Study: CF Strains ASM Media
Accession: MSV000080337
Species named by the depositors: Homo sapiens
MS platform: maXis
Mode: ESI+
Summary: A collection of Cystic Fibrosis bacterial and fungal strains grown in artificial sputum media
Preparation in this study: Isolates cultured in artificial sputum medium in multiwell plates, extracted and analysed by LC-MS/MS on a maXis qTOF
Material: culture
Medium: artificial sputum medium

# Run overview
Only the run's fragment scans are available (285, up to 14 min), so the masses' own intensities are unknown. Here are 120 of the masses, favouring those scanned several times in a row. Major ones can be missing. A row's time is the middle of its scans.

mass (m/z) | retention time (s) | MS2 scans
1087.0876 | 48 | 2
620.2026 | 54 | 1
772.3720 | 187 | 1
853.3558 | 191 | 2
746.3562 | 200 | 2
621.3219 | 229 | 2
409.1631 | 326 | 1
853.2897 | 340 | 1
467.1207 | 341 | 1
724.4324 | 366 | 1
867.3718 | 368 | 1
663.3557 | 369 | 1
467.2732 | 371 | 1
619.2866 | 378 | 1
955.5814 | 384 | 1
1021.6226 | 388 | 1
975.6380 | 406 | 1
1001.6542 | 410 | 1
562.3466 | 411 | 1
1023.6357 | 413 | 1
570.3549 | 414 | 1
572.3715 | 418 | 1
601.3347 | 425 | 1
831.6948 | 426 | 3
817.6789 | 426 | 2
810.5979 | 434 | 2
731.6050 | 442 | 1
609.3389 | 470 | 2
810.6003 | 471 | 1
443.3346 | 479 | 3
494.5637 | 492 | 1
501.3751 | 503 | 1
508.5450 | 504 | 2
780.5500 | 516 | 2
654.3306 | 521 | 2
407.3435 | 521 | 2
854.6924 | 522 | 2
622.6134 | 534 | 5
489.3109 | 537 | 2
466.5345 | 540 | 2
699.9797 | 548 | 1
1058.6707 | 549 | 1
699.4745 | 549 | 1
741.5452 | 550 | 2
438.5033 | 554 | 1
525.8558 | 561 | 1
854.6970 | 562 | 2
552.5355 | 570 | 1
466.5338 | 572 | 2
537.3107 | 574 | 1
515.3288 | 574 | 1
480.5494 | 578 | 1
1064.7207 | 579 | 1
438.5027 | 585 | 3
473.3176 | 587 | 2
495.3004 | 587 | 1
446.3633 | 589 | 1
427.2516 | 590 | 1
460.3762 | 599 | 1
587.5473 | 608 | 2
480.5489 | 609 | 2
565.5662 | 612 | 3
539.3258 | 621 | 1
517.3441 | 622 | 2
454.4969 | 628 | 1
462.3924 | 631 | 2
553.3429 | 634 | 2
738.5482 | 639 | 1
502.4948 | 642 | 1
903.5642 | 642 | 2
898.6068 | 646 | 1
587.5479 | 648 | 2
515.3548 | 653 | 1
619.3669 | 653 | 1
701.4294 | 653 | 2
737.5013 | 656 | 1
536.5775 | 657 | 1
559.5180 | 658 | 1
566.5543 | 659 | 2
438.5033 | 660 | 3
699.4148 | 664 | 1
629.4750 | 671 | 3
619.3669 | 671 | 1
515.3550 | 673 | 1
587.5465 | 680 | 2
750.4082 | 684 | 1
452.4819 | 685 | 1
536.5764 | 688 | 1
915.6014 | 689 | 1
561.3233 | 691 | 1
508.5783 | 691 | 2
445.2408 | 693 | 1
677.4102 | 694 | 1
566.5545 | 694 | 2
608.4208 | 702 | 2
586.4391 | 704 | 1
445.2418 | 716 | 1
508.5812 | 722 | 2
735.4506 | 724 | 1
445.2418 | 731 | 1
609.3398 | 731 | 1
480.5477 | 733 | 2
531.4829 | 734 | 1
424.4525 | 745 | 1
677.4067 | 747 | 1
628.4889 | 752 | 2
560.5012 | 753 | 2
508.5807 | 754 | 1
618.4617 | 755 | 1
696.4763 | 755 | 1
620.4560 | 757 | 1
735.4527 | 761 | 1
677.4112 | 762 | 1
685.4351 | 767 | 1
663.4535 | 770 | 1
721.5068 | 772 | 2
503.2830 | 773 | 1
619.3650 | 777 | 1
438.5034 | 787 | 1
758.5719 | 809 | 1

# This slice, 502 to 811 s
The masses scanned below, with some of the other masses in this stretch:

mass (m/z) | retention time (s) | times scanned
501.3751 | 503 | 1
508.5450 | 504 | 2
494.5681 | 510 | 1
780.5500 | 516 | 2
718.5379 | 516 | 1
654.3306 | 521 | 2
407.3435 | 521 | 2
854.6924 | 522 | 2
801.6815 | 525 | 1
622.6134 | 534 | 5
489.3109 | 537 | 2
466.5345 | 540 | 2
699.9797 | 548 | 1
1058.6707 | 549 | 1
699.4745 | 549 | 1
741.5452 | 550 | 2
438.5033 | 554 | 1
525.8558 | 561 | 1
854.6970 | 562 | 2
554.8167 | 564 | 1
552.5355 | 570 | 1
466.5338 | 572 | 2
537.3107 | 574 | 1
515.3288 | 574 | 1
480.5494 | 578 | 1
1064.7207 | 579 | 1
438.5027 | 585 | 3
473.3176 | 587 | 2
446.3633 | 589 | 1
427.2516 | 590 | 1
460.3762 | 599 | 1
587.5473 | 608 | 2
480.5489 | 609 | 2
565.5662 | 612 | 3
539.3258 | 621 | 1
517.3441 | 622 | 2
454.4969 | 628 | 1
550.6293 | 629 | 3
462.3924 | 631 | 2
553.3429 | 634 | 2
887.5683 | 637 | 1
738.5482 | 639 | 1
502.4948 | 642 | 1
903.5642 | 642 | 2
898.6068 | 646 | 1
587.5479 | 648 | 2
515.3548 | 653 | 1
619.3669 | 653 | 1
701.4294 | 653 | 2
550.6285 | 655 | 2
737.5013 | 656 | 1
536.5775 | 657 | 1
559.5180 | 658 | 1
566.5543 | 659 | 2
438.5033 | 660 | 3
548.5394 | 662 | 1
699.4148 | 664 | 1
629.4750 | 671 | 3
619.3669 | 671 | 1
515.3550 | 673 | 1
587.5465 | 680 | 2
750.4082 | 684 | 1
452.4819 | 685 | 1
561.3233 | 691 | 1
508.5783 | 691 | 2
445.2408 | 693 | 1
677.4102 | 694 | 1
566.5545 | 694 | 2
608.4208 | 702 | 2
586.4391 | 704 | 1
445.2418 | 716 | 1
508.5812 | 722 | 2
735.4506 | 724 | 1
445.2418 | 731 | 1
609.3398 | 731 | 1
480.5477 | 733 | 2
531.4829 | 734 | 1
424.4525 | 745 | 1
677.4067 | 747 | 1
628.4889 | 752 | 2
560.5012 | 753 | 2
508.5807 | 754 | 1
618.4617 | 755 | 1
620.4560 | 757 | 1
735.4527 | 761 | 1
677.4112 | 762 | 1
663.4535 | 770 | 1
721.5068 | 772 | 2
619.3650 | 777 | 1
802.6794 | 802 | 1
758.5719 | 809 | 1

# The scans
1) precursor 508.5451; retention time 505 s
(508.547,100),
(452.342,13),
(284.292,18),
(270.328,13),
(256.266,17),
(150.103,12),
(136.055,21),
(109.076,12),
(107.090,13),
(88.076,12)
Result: Best ion formula, uncertain: C34H70NO+. A better scan would help confirm this. Some main peaks are unassigned, so the spectrum may be mixed.

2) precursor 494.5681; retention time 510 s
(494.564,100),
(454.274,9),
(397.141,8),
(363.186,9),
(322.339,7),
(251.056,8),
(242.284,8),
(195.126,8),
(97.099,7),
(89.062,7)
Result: Best ion formula, uncertain: C34H72N+. A better scan would help confirm this.

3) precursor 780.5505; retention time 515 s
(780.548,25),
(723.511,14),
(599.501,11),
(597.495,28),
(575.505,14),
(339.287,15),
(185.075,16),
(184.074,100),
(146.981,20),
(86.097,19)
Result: Fragment formulas: 339.287 C21H39O3+, 86.097 C5H12N+. C44H79NO8P+; most likely C44H80NO9P as [M+H-H2O]+. No structure assigned. (p = 0.74)

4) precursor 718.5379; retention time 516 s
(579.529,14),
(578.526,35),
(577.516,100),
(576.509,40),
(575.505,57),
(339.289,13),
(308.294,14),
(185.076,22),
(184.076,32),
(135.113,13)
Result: Ion formula C39H77NO8P+; adduct and structure open. (p = 0.99)

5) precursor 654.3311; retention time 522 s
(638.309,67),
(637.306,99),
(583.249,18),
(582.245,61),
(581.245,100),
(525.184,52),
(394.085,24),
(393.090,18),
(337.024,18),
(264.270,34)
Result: Neutral losses: NH3 to 637.306. Best ion formula, uncertain: C33H54NO8P2+. The call may need more than this one scan. (p = 0.65)

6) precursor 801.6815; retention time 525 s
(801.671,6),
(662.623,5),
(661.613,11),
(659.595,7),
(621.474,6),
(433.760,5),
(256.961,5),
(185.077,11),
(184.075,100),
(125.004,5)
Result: C46H94N2O6P+; most likely C46H93N2O6P as [M+H]+. No structure assigned. (p = 0.90)

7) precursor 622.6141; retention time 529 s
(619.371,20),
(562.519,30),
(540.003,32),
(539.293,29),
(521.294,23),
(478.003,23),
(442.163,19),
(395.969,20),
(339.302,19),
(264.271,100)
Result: A weak lead: Cer 40:1;O2, C40H79NO3, [M+H]+.

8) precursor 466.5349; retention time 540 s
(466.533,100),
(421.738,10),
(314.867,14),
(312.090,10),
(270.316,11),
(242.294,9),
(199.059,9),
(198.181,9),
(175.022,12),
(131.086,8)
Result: Best ion formula, uncertain: C32H68N+.

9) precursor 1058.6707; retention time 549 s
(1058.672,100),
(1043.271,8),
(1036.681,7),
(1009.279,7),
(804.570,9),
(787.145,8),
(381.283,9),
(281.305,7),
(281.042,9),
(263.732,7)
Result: Tentatively Surfactin C, CC(C)CCCCCCCCCC1CC(O)=NC(CCC(=O)O)C(O)=NC(CC(C)C)C(O)=NC(CC(C)C)C(O)=NC(C(C)C)C(O)=NC(CC(=O)O)C(O)=NC(CC(C)C)C(O)=NC(CC(C)C)C(=O)O1 or a related isomer (C53H93N7O13, [M+Na]+). (p = 0.52).
Candidates for C53H93N7O13 [M+Na]+, with the chance of each:
0.32 Surfactin C, CC(C)CCCCCCCCCC1CC(O)=NC(CCC(=O)O)C(O)=NC(CC(C)C)C(O)=NC(CC(C)C)C(O)=NC(C(C)C)C(O)=NC(CC(=O)O)C(O)=NC(CC(C)C)C(O)=NC(CC(C)C)C(=O)O1
0.68 other

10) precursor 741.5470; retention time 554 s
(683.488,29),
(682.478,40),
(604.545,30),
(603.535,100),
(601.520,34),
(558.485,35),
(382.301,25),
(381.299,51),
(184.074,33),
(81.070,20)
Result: Small ions: 81.070 C6H9+.

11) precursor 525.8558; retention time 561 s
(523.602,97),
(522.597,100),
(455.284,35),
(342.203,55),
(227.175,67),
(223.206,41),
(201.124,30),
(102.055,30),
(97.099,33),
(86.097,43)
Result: Small ions: 102.055 C4H8NO2+, 86.097 C5H12N+. Often a marker: 86.097 (leucine or isoleucine immonium); isomers are possible.

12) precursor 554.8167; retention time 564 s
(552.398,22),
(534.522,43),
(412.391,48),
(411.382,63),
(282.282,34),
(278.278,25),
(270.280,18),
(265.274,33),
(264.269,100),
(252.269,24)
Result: No confident match or formula.

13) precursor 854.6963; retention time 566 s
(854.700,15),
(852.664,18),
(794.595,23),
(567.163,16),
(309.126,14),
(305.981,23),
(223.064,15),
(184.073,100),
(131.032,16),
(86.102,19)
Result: ether phosphatidylcholine; PC O-42:3; C50H96NO7P; [M+H]+. Only the total of carbons and double bonds is known.

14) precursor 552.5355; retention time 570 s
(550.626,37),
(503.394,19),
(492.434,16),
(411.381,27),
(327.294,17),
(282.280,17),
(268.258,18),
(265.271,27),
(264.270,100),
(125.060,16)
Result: Assigned product ions: 411.381 C26H51O3+, 282.280 C18H36NO+, 264.270 C18H34N+. Fragments are those of a ceramide. Mass fits Cer 18:1;O2/17:0, C35H69NO3, as [M+H]+.

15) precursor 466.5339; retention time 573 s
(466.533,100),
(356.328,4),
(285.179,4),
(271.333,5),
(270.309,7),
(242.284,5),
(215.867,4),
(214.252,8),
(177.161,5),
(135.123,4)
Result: Best ion formula, uncertain: C32H68N+.

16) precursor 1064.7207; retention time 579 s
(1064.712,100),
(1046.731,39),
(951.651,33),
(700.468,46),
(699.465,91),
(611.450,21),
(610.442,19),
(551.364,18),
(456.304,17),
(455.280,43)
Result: Best ion formula, uncertain: C55H98N7O13+. (p = 0.57).
Candidates for C55H97N7O13 [M+H]+, with the chance of each:
0.15 CCC(C)C1NC(=O)C(CC(C)C)NC(=O)C(CC(=O)O)NC(=O)C(CC(C)C)NC(=O)C(CC(C)C)NC(=O)C(CC(C)C)NC(=O)C(CCC(=O)O)NC(=O)CC(CCCCCCCCCCC(C)C)OC1=O
0.05 Pumilacidin D, CC(C)CCCCCCCCCCCC1CC(O)=NC(CCC(=O)O)C(O)=NC(CC(C)C)C(O)=NC(CC(C)C)C(O)=NC(CC(C)C)C(O)=NC(CC(=O)O)C(O)=NC(CC(C)C)C(O)=NC(C(C)C)C(=O)O1
0.80 other

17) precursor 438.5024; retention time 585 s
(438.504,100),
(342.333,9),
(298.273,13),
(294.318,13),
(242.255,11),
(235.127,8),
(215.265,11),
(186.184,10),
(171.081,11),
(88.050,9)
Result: Best ion formula, uncertain: C30H64N+. A better scan would help confirm this.

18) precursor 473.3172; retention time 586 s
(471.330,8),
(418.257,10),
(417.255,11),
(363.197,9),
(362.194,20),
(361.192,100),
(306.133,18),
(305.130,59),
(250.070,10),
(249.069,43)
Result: C29H46O3P+; most likely C29H45O3P as [M+H]+. No structure assigned. (p = 0.90).
Candidates for C29H45O3P [M+H]+, with the chance of each:
0.25 CC(C)(C)c1ccc(OP(C)(=O)Oc2ccc(C(C)(C)C)cc2C(C)(C)C)c(C(C)(C)C)c1
0.14 bis(2,4-ditert-butylphenyl) methyl phosphite, COP(Oc1ccc(C(C)(C)C)cc1C(C)(C)C)Oc1ccc(C(C)(C)C)cc1C(C)(C)C
0.11 Cc1cc(C(C)(C)C)c(OP(O)Oc2ccc(C(C)(C)C)cc2C(C)(C)C)c(C(C)(C)C)c1
0.50 other

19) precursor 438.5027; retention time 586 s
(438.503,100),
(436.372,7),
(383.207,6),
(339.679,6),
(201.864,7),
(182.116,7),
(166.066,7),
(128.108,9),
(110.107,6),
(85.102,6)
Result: Best ion formula, uncertain: C30H64N+. A better scan would help confirm this.

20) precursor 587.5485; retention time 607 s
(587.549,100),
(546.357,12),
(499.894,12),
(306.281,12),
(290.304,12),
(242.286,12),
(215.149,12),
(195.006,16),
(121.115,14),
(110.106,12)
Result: Ion formula C36H72N2NaO2+; adduct and structure open. Another ion of the same compound would help confirm this.

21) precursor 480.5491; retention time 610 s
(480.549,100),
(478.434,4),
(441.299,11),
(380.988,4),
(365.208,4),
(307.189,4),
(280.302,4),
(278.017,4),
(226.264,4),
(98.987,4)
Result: Best ion formula, uncertain: C33H70N+. A better scan would help confirm this.

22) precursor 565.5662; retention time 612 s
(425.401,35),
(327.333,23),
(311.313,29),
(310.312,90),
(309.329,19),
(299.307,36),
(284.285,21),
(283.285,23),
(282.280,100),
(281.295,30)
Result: Best ion formula, uncertain: C36H73N2O2+.

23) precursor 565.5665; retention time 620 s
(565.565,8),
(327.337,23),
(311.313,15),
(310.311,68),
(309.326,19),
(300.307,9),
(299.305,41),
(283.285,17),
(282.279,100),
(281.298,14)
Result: Likely N-[2-(hexadecanoylamino)ethyl]octadecanamide, CCCCCCCCCCCCCCCCCC(=O)NCCNC(=O)CCCCCCCCCCCCCCC or a close isomer (C36H72N2O2, [M+H]+). (p = 0.72)

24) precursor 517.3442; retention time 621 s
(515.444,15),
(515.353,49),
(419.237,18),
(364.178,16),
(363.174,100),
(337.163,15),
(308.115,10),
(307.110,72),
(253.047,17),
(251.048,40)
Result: C31H50O4P+; most likely C31H49O4P as [M+H]+. No structure assigned. A better scan would help confirm this. (p = 0.88).
Candidates for C31H49O4P [M+H]+, with the chance of each:
0.13 CC(C)OP(=O)(Oc1ccc(C(C)(C)C)cc1C(C)(C)C)Oc1ccc(C(C)(C)C)cc1C(C)(C)C (in silico)
0.06 CCCOP(=O)(Oc1ccc(C(C)(C)C)cc1C(C)(C)C)Oc1ccc(C(C)(C)C)cc1C(C)(C)C (in silico)
0.81 other

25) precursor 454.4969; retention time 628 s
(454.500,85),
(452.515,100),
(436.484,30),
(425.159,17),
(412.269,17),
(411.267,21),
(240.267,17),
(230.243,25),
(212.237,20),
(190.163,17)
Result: Neutral losses: H2O to 436.484. Best ion formula, uncertain: C30H64NO+. A better scan would help confirm this. Some main peaks are unassigned, so the spectrum may be mixed.

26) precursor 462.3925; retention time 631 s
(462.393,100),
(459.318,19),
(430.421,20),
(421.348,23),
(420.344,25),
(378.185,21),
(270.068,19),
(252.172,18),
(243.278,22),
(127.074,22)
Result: Neutral losses: C3H6 to 420.344. Best ion formula, uncertain: C27H53NNaO3+. Another ion of the same compound would help confirm this.

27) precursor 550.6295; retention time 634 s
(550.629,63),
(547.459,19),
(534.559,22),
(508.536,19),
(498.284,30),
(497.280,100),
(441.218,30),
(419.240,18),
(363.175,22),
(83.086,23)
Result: Best ion formula, uncertain: C38H80N+. Some main peaks are unassigned, so the spectrum may be mixed.

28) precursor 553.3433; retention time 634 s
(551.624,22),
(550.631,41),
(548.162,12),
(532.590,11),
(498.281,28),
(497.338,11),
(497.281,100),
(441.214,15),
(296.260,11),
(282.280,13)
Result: Neutral losses: C4H8 to 497.281.

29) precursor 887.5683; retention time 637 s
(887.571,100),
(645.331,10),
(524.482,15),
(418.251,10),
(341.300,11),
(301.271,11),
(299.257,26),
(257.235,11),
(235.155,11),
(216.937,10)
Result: Assigned product ions: 299.257 C18H35O3+, 235.155 C11H23O5+. A weak lead: PI 38:4, C47H83O13P, [M+H]+.

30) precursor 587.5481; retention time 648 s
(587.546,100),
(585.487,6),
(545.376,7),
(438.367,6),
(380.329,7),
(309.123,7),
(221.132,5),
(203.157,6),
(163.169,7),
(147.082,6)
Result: Best ion formula, uncertain: C36H72N2NaO2+. Another ion of the same compound would help confirm this.

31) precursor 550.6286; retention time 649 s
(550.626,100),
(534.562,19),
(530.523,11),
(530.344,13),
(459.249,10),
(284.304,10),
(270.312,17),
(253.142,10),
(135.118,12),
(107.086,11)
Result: Best ion formula, uncertain: C38H80N+. A better scan would help confirm this.

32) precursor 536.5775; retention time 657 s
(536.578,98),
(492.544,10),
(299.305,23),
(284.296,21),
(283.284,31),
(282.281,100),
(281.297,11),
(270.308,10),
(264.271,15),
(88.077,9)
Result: Best ion formula, uncertain: C36H74NO+. (p = 0.50).
Candidates for C36H73NO [M+H]+, with the chance of each:
0.13 N-octadecyloctadecan-1-imine oxide, CCCCCCCCCCCCCCCCCC=[N+]([O-])CCCCCCCCCCCCCCCCCC
0.05 N-octadecyloctadecanamide, CCCCCCCCCCCCCCCCCCNC(=O)CCCCCCCCCCCCCCCCC
0.82 other

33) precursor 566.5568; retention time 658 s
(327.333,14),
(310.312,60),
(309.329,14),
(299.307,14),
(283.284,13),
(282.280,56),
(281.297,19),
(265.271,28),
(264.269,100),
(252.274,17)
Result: No annotation.

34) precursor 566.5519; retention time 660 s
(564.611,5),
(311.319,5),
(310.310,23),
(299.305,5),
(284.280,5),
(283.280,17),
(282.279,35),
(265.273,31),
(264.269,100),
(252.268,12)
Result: Cer 18:1;O2/18:0, C36H71NO3, [M+H]+; ceramide by its class-specific fragments.

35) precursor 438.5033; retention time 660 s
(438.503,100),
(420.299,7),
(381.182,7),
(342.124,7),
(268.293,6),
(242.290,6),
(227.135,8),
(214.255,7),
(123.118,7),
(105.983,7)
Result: Best ion formula, uncertain: C30H64N+. A better scan would help confirm this.

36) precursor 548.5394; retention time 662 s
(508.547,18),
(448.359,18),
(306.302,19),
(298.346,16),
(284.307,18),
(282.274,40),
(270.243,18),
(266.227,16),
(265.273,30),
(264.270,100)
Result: Lipid: Cer 18:1;O2/18:0 (C36H71NO3, [M+H-H2O]+).

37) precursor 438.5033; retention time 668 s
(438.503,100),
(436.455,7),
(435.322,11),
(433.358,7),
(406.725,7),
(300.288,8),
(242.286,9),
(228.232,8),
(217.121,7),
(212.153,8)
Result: Best ion formula, uncertain: C30H64N+.

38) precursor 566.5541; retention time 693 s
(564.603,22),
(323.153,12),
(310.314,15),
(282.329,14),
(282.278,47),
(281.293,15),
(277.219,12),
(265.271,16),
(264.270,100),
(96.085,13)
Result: Assigned product ions: 282.278 C18H36NO+, 264.270 C18H34N+. The fragments point to ceramide: Cer 18:1;O2/18:0, C36H71NO3, [M+H]+.

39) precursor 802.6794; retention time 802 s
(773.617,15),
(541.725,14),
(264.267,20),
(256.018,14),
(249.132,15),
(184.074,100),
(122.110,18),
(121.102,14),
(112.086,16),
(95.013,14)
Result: Fragment formulas: 264.267 C18H34N+, 184.074 C5H15NO4P+, 112.086 C5H10N3+. Best ion formula, uncertain: C45H93N3O6P+.

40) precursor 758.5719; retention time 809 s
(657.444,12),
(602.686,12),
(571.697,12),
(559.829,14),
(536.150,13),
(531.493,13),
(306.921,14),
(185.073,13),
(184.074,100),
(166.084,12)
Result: [M+H]+ of PC 34:2, C42H80NO8P (rule-based lipid annotation).

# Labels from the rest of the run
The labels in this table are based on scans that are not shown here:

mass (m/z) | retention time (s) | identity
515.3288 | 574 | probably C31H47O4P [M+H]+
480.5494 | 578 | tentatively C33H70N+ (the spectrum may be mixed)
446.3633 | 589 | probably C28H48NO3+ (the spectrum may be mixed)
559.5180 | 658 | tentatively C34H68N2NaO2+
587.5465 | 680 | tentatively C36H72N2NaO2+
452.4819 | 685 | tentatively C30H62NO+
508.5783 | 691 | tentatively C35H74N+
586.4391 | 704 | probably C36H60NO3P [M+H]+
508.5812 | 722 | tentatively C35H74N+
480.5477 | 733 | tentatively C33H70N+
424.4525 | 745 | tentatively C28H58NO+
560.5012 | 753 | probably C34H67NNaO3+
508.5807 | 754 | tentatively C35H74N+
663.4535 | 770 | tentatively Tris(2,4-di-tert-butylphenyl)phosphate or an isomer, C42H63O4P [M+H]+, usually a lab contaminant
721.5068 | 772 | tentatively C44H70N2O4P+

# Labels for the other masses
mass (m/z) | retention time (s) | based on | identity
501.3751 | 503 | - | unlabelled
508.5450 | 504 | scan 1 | tentatively C34H70NO+ (the spectrum may be mixed)
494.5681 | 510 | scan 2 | tentatively C34H72N+
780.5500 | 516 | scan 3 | probably C44H80NO9P [M+H-H2O]+
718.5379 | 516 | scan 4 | C39H77NO8P+
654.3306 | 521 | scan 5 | tentatively C33H54NO8P2+
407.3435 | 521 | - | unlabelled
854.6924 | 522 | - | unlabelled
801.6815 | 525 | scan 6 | probably C46H93N2O6P [M+H]+
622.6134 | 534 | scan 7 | tentatively Cer 40:1;O2, C40H79NO3 [M+H]+
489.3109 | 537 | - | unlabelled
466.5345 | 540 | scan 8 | tentatively C32H68N+
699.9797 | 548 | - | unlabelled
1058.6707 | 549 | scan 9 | tentatively Surfactin C or an isomer, C53H93N7O13 [M+Na]+
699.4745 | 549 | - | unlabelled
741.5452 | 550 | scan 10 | unlabelled
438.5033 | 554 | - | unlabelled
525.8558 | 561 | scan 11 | unlabelled
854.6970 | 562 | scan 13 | PC O-42:3, C50H96NO7P [M+H]+
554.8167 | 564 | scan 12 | unlabelled
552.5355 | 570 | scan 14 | Cer 18:1;O2/17:0, C35H69NO3 [M+H]+
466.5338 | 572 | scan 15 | tentatively C32H68N+
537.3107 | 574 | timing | probably [M+Na]+ of the molecule that gives 515.3288 (C31H47O4P)
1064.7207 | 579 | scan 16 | tentatively C55H98N7O13+
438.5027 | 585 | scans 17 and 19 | tentatively C30H64N+
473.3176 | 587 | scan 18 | probably C29H45O3P [M+H]+
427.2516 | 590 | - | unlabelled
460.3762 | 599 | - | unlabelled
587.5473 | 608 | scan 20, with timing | probably [M+Na]+ of the molecule that gives 565.5662 (likely N-[2-(hexadecanoylamino)ethyl]octadecanamide or an isomer), usually a lab contaminant
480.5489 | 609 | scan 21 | tentatively C33H70N+
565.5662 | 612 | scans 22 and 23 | likely N-[2-(hexadecanoylamino)ethyl]octadecanamide or an isomer, C36H72N2O2 [M+H]+, usually a lab contaminant
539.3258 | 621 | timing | probably [M+Na]+ of the molecule that gives 517.3441 (C31H49O4P)
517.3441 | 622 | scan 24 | probably C31H49O4P [M+H]+
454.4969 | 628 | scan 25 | tentatively C30H64NO+ (the spectrum may be mixed)
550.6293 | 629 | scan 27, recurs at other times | tentatively C38H80N+ (the spectrum may be mixed) (perhaps background, or a peak's tail)
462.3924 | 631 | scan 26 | tentatively C27H53NNaO3+
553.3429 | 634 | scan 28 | unlabelled
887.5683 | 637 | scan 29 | tentatively PI 38:4, C47H83O13P [M+H]+
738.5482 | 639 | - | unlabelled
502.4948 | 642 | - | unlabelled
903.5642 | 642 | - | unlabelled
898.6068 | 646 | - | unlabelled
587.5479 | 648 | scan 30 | tentatively C36H72N2NaO2+
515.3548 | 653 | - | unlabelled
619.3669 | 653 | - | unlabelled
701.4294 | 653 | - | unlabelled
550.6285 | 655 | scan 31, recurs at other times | tentatively C38H80N+ (perhaps background, or a peak's tail)
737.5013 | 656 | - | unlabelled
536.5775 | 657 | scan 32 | tentatively C36H74NO+
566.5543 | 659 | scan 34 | Cer 18:1;O2/18:0, C36H71NO3 [M+H]+
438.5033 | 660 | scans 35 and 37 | tentatively C30H64N+
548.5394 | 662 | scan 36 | Cer 18:1;O2/18:0, C36H71NO3 [M+H-H2O]+
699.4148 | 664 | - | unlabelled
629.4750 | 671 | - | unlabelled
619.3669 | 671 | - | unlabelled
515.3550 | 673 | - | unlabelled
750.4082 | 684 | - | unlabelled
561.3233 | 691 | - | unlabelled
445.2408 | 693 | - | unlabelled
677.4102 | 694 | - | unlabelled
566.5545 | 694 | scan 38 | Cer 18:1;O2/18:0, C36H71NO3 [M+H]+
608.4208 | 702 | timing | probably [M+Na]+ of the molecule that gives 586.4391 (C36H60NO3P)
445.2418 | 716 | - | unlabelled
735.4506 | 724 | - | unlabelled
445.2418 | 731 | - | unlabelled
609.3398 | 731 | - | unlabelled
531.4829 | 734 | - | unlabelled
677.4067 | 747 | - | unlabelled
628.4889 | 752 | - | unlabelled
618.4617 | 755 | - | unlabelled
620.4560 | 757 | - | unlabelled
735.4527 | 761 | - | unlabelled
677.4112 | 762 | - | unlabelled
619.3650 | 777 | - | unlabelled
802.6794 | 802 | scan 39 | tentatively C45H93N3O6P+
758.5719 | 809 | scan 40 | PC 34:2, C42H80NO8P [M+H]+

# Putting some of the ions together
- At 574 s, 2 masses probably come from one molecule, C31H47O4P: 515.3288 [M+H]+ and 537.3107 [M+Na]+.
- At 612 s, 2 masses probably come from one molecule, likely N-[2-(hexadecanoylamino)ethyl]octadecanamide or an isomer (C36H72N2O2), usually a lab contaminant: 565.5662 [M+H]+ and 587.5473 [M+Na]+.
- At 622 s, 2 masses probably come from one molecule, C31H49O4P: 517.3441 [M+H]+ and 539.3258 [M+Na]+.
- At 704 s, 2 masses probably come from one molecule, C36H60NO3P: 586.4391 [M+H]+ and 608.4208 [M+Na]+.